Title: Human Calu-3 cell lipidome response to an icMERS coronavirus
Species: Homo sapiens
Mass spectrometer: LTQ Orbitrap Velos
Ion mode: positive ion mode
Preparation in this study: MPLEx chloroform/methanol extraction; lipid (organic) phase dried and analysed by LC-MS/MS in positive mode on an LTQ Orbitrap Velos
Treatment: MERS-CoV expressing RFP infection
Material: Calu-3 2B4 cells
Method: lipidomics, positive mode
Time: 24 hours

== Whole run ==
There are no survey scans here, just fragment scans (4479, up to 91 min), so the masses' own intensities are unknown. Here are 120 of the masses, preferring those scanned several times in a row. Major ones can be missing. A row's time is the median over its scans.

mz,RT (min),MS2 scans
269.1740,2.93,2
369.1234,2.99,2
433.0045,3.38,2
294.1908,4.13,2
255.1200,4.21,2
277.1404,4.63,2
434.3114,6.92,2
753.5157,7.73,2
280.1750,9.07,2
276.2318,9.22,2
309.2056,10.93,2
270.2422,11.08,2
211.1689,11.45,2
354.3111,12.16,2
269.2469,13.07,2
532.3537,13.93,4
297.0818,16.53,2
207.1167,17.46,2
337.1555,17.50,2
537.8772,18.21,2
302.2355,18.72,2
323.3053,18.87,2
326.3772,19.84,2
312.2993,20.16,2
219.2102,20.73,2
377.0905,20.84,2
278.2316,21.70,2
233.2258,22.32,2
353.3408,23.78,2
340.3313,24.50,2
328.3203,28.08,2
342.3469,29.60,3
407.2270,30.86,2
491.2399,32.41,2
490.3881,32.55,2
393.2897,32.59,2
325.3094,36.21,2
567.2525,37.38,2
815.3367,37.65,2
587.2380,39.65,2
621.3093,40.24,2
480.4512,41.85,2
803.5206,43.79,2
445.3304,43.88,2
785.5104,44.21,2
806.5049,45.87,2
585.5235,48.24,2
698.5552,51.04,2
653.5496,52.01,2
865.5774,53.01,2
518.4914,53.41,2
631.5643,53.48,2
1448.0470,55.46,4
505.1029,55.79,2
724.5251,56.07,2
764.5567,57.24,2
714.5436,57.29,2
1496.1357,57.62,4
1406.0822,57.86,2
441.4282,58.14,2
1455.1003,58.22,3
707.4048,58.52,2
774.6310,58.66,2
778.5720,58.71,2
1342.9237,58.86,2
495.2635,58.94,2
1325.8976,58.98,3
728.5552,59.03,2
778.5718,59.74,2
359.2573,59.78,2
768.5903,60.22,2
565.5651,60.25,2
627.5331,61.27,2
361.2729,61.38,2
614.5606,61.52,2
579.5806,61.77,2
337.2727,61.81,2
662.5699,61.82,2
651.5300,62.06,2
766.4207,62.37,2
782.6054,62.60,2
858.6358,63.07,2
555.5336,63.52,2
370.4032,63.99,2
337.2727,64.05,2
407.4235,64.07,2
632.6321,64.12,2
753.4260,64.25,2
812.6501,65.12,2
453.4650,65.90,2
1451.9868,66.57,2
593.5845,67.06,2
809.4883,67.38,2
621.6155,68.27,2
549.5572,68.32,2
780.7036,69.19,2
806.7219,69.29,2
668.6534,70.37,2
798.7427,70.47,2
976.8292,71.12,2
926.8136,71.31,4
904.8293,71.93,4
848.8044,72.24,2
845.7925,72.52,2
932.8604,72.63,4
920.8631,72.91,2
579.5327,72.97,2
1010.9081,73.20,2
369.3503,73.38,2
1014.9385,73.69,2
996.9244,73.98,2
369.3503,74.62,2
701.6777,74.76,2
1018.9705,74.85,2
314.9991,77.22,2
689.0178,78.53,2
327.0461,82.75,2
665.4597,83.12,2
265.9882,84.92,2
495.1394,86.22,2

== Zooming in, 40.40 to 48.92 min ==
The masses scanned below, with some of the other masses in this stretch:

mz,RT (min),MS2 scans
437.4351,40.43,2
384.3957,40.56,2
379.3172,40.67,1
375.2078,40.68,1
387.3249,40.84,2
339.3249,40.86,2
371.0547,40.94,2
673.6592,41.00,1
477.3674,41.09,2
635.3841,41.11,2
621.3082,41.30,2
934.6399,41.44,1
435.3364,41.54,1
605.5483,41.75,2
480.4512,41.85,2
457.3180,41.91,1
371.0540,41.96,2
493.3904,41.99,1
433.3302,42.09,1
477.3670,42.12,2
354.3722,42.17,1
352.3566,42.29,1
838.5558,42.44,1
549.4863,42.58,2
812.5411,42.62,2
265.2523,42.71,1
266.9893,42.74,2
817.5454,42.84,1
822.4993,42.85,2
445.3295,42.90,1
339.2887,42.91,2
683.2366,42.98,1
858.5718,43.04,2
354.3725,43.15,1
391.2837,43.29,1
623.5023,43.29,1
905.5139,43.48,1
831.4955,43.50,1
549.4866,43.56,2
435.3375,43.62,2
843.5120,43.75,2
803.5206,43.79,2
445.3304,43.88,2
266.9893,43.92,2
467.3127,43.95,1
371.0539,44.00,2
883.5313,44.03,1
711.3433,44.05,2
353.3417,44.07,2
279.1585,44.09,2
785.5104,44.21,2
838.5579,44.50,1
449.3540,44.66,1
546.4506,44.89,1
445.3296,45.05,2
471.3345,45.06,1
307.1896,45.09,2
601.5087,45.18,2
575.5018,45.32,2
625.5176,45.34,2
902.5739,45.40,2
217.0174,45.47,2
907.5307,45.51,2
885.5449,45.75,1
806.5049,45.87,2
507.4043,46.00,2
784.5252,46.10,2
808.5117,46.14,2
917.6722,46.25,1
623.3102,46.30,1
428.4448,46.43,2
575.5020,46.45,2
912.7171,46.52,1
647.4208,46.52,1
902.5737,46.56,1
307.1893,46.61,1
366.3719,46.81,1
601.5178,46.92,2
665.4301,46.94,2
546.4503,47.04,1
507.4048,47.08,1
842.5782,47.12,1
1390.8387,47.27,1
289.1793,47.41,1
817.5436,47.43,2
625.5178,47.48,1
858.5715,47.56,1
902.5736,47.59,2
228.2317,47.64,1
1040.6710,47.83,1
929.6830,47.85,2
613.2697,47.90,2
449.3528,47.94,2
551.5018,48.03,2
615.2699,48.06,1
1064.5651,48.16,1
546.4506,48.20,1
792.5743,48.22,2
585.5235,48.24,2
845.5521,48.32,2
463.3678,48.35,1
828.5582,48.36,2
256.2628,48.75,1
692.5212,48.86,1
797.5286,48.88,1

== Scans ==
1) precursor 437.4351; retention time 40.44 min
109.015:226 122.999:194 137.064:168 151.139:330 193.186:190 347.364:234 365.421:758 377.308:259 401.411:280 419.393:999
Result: The ion is C29H57O2+. This scan alone may not settle the call. Some main peaks are unassigned, so the spectrum may be mixed.

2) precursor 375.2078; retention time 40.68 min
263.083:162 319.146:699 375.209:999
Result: Ranked ion formulas (unconfirmed): C23H32ClO2+, score 0.27. Neutral losses: C4H8 to 319.146.

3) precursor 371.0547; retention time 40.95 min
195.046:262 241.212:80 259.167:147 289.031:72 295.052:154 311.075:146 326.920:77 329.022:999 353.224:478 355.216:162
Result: Reads as metal adduct ion. This scan alone may not settle the call.

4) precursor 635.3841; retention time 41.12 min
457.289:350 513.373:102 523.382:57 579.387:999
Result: Ranked ion formulas (unconfirmed): C36H56N2NaO4S+, score 0.09.

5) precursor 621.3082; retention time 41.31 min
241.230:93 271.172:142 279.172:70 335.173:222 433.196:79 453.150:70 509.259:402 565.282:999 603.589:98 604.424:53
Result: The ion is C33H51O7P2+. This scan alone may not settle the call.

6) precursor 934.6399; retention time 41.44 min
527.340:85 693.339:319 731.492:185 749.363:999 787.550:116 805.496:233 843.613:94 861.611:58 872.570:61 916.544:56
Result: Ion formula probably C56H88NO10+. This scan alone may not settle the call. Some main peaks are unassigned, so the spectrum may be mixed.

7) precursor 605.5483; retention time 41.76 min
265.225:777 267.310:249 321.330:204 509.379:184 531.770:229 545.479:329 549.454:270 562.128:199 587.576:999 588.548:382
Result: The ion is C39H73O4+. This scan alone may not settle the call.

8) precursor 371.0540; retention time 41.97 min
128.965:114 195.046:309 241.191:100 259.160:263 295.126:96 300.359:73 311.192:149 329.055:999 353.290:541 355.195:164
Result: Reads as metal adduct ion. This scan alone may not settle the call.

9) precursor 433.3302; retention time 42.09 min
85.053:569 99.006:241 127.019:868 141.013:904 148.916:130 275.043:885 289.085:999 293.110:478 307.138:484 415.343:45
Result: Ion formula probably C27H45O4+. This spectrum alone may not be enough to confirm it. Some main peaks are unassigned, so the spectrum may be mixed.

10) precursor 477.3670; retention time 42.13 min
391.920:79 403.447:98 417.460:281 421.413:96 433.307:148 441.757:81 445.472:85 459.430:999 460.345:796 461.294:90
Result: Ion formula probably C28H49N2O4+. This scan alone may not settle the call.

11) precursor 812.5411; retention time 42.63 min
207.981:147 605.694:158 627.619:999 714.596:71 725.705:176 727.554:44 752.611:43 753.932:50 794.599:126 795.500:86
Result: Ion formula probably C44H79NO10P+. Some main peaks are unassigned, so the spectrum may be mixed.

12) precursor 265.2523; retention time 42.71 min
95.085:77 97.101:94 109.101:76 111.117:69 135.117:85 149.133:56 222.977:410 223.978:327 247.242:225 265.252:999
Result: The ion is C18H33O+.

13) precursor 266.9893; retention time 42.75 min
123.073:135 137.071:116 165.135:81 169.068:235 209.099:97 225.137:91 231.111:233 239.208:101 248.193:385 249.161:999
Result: Reads as inorganic or metal-containing ion. This scan alone may not settle the call.

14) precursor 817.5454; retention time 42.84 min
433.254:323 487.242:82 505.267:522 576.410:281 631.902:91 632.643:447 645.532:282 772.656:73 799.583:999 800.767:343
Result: Ion formula probably C46H78N2O8P+. This scan alone may not settle the call.

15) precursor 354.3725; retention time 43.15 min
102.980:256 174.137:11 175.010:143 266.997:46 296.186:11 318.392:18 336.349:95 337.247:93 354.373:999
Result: Ion formula probably C23H48NO+. This scan alone may not settle the call.

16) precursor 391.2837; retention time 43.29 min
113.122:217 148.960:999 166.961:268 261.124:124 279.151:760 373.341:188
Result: Ion formula probably C24H39O4+. This scan alone may not settle the call. Some main peaks are unassigned, so the spectrum may be mixed.

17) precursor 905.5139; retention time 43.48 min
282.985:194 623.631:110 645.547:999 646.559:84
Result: [M+Na]+ of PI 38:6, C47H79O13P. This scan alone may not settle the call.

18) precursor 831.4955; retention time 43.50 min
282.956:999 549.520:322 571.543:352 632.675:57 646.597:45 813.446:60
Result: Ion formula probably C41H77NaO13P+. This scan alone may not settle the call.

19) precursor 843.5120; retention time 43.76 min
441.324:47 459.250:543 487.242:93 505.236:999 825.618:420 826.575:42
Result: Likely formula C46H77O10P ([M+Na]+, ion C46H77NaO10P+). Likely class: Glycerophospholipids. This scan alone may not settle the call.

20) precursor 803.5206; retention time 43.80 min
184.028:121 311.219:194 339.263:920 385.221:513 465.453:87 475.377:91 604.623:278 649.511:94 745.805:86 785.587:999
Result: Ion formula probably C46H76O9P+.

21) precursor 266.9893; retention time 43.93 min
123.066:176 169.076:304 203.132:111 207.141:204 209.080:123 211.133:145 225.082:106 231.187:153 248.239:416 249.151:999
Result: Reads as inorganic or metal-containing ion. This scan alone may not settle the call.

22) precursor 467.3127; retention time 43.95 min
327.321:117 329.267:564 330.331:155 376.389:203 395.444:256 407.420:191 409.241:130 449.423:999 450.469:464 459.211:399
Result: Ion formula probably C28H44NaO4+. Another ion of the same compound would help confirm this.

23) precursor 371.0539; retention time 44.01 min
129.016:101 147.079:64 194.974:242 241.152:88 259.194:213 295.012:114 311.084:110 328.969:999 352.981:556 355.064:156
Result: Reads as metal adduct ion. This scan alone may not settle the call.

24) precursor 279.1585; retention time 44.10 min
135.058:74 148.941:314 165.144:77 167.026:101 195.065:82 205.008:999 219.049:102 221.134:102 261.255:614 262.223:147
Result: The ion is C16H23O4+. This scan alone may not settle the call. Some main peaks are unassigned, so the spectrum may be mixed.

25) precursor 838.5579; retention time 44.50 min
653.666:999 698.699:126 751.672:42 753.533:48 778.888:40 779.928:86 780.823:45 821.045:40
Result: Ion formula probably C46H81NO10P+. Some main peaks are unassigned, so the spectrum may be mixed.

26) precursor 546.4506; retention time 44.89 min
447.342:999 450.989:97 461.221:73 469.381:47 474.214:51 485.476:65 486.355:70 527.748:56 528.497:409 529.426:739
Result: Ion formula probably C34H60NO4+.

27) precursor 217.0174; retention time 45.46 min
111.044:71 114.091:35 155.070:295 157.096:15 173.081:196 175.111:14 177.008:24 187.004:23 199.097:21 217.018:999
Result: Small ions: 111.044 C6H7O2+.

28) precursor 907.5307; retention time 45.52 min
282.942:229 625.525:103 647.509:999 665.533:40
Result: Peaks explained: 665.533 C38H74NaO7+, 647.509 C36H71O9+. Tentatively the lipid PI 38:5 (C47H81O13P, [M+Na]+).

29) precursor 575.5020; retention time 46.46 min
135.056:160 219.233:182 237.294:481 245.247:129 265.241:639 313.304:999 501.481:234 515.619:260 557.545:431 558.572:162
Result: The ion is C37H67O4+. This scan alone may not settle the call. Some main peaks are unassigned, so the spectrum may be mixed.

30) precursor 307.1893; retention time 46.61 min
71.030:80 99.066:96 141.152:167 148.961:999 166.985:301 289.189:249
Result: The ion is C18H27O4+. This scan alone may not settle the call. Some main peaks are unassigned, so the spectrum may be mixed.

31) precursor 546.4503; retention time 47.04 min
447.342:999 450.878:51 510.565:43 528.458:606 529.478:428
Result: Ion formula probably C34H60NO4+. Some main peaks are unassigned, so the spectrum may be mixed.

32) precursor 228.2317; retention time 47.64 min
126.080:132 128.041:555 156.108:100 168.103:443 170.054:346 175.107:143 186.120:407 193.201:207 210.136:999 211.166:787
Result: Ion formula probably C14H30NO+. Some main peaks are unassigned, so the spectrum may be mixed.

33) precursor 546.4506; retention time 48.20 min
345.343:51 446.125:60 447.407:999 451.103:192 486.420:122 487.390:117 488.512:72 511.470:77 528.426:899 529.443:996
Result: Ion formula probably C34H60NO4+.

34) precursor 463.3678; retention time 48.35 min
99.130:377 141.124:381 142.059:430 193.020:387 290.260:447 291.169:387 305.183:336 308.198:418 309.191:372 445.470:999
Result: No annotation.

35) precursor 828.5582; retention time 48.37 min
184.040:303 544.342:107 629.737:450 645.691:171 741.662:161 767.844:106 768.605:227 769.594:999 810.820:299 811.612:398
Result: Ion formula probably C41H83NO13P+. Another ion of the same compound would help confirm this.

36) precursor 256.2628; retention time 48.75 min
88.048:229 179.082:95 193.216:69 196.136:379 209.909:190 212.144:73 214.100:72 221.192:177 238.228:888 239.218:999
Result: Ion formula probably C16H34NO+. Some main peaks are unassigned, so the spectrum may be mixed.

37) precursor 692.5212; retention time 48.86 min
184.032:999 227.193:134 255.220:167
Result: Likely the lipid PC 29:0 (C37H74NO8P, [M+H]+).

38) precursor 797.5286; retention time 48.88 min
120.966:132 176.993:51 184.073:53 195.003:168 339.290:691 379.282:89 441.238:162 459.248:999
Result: Peaks explained: 459.248 C21H41NaO7P+, 339.290 C21H39O3+. Ion formula probably C42H79NaO10P+.

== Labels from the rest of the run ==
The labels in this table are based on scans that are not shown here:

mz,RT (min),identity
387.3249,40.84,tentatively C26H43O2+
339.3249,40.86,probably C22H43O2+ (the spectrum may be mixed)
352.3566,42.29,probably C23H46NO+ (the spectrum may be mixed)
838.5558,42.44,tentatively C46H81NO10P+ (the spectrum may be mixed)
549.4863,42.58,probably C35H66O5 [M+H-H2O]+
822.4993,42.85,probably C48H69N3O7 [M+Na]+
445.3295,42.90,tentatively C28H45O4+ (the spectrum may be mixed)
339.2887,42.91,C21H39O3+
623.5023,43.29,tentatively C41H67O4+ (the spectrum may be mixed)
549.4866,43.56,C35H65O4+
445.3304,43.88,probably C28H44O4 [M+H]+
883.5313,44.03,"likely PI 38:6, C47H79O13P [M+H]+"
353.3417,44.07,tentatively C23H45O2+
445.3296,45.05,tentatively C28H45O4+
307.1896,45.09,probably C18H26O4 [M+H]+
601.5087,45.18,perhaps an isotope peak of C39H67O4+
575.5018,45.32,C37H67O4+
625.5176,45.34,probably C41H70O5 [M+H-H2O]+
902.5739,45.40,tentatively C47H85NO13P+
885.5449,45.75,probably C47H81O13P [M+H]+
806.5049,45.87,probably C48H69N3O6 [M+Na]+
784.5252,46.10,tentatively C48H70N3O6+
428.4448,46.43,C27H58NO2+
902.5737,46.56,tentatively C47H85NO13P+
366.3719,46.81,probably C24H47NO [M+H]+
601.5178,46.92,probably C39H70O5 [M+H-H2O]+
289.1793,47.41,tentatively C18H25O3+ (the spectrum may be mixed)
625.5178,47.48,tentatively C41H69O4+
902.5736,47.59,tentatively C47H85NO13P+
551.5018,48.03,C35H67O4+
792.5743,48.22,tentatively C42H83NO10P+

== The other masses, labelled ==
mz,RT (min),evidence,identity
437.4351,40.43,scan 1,probably C29H57O2+ (the spectrum may be mixed)
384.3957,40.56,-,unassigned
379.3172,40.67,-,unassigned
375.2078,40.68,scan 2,unassigned
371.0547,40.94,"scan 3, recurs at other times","probably a metal adduct ion (perhaps background, or a peak's tail)"
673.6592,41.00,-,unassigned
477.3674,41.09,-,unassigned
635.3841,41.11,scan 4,unassigned
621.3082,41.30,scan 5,probably C33H51O7P2+
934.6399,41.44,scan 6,tentatively C56H88NO10+ (the spectrum may be mixed)
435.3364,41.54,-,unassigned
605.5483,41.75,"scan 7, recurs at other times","probably C39H73O4+ (perhaps background, or a peak's tail)"
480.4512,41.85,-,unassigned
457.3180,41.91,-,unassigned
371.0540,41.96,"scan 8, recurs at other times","probably a metal adduct ion (perhaps background, or a peak's tail)"
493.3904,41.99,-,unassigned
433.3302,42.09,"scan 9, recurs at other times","tentatively C27H45O4+ (the spectrum may be mixed) (perhaps background, or a peak's tail)"
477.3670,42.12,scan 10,tentatively C28H49N2O4+
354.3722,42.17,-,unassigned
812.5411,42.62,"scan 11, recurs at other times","tentatively C44H79NO10P+ (the spectrum may be mixed) (perhaps background, or a peak's tail)"
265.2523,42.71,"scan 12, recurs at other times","probably C18H33O+ (perhaps background, or a peak's tail)"
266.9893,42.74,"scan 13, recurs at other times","probably an inorganic or metal-containing ion (perhaps background, or a peak's tail)"
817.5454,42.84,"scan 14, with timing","tentatively C46H78N2O8P+, though it may just be [M+NH4]+ of the molecule that gives 822.4993 (C48H69N3O7)"
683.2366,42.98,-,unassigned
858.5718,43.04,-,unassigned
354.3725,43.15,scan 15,tentatively C23H48NO+
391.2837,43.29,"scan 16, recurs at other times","tentatively C24H39O4+ (the spectrum may be mixed) (perhaps background, or a peak's tail)"
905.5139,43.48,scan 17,"likely PI 38:6, C47H79O13P [M+Na]+"
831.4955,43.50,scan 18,tentatively C41H77NaO13P+
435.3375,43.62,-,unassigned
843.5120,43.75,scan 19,probably C46H77O10P [M+Na]+
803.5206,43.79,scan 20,tentatively C46H76O9P+
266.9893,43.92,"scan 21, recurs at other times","probably an inorganic or metal-containing ion (perhaps background, or a peak's tail)"
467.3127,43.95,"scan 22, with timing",probably [M+Na]+ of the molecule that gives 445.3304 (C28H44O4)
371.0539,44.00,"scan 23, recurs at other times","probably a metal adduct ion (perhaps background, or a peak's tail)"
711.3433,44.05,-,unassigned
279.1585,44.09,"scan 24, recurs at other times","probably C16H23O4+ (the spectrum may be mixed) (perhaps background, or a peak's tail)"
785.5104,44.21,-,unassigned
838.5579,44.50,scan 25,tentatively C46H81NO10P+ (the spectrum may be mixed)
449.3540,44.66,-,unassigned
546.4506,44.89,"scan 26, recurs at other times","tentatively C34H60NO4+ (perhaps background, or a peak's tail)"
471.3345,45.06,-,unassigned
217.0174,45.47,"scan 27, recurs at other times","unassigned (perhaps background, or a peak's tail)"
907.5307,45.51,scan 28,"tentatively PI 38:5, C47H81O13P [M+Na]+"
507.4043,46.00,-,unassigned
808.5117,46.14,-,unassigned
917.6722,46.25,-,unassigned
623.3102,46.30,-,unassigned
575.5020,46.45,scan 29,probably C37H67O4+ (the spectrum may be mixed)
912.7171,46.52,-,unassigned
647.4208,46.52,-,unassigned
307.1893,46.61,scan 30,probably C18H27O4+ (the spectrum may be mixed)
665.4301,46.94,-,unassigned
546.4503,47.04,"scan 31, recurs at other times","tentatively C34H60NO4+ (the spectrum may be mixed) (perhaps background, or a peak's tail)"
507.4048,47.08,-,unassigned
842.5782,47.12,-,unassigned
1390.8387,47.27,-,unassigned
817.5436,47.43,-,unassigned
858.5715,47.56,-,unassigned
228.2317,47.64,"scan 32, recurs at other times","tentatively C14H30NO+ (the spectrum may be mixed) (perhaps background, or a peak's tail)"
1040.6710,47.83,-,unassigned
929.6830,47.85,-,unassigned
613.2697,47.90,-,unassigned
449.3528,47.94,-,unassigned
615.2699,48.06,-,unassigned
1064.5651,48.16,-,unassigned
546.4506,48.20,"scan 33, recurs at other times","tentatively C34H60NO4+ (perhaps background, or a peak's tail)"
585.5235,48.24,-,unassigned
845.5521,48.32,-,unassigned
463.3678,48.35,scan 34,unassigned
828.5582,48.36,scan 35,tentatively C41H83NO13P+
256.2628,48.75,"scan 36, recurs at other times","tentatively C16H34NO+ (the spectrum may be mixed) (perhaps background, or a peak's tail)"
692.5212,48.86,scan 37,"likely PC 29:0, C37H74NO8P [M+H]+"
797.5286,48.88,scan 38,tentatively C42H79NaO10P+

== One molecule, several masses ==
- At 43.88 min, 2 masses probably come from one molecule, C28H44O4: 445.3304 [M+H]+ and 467.3127 [M+Na]+.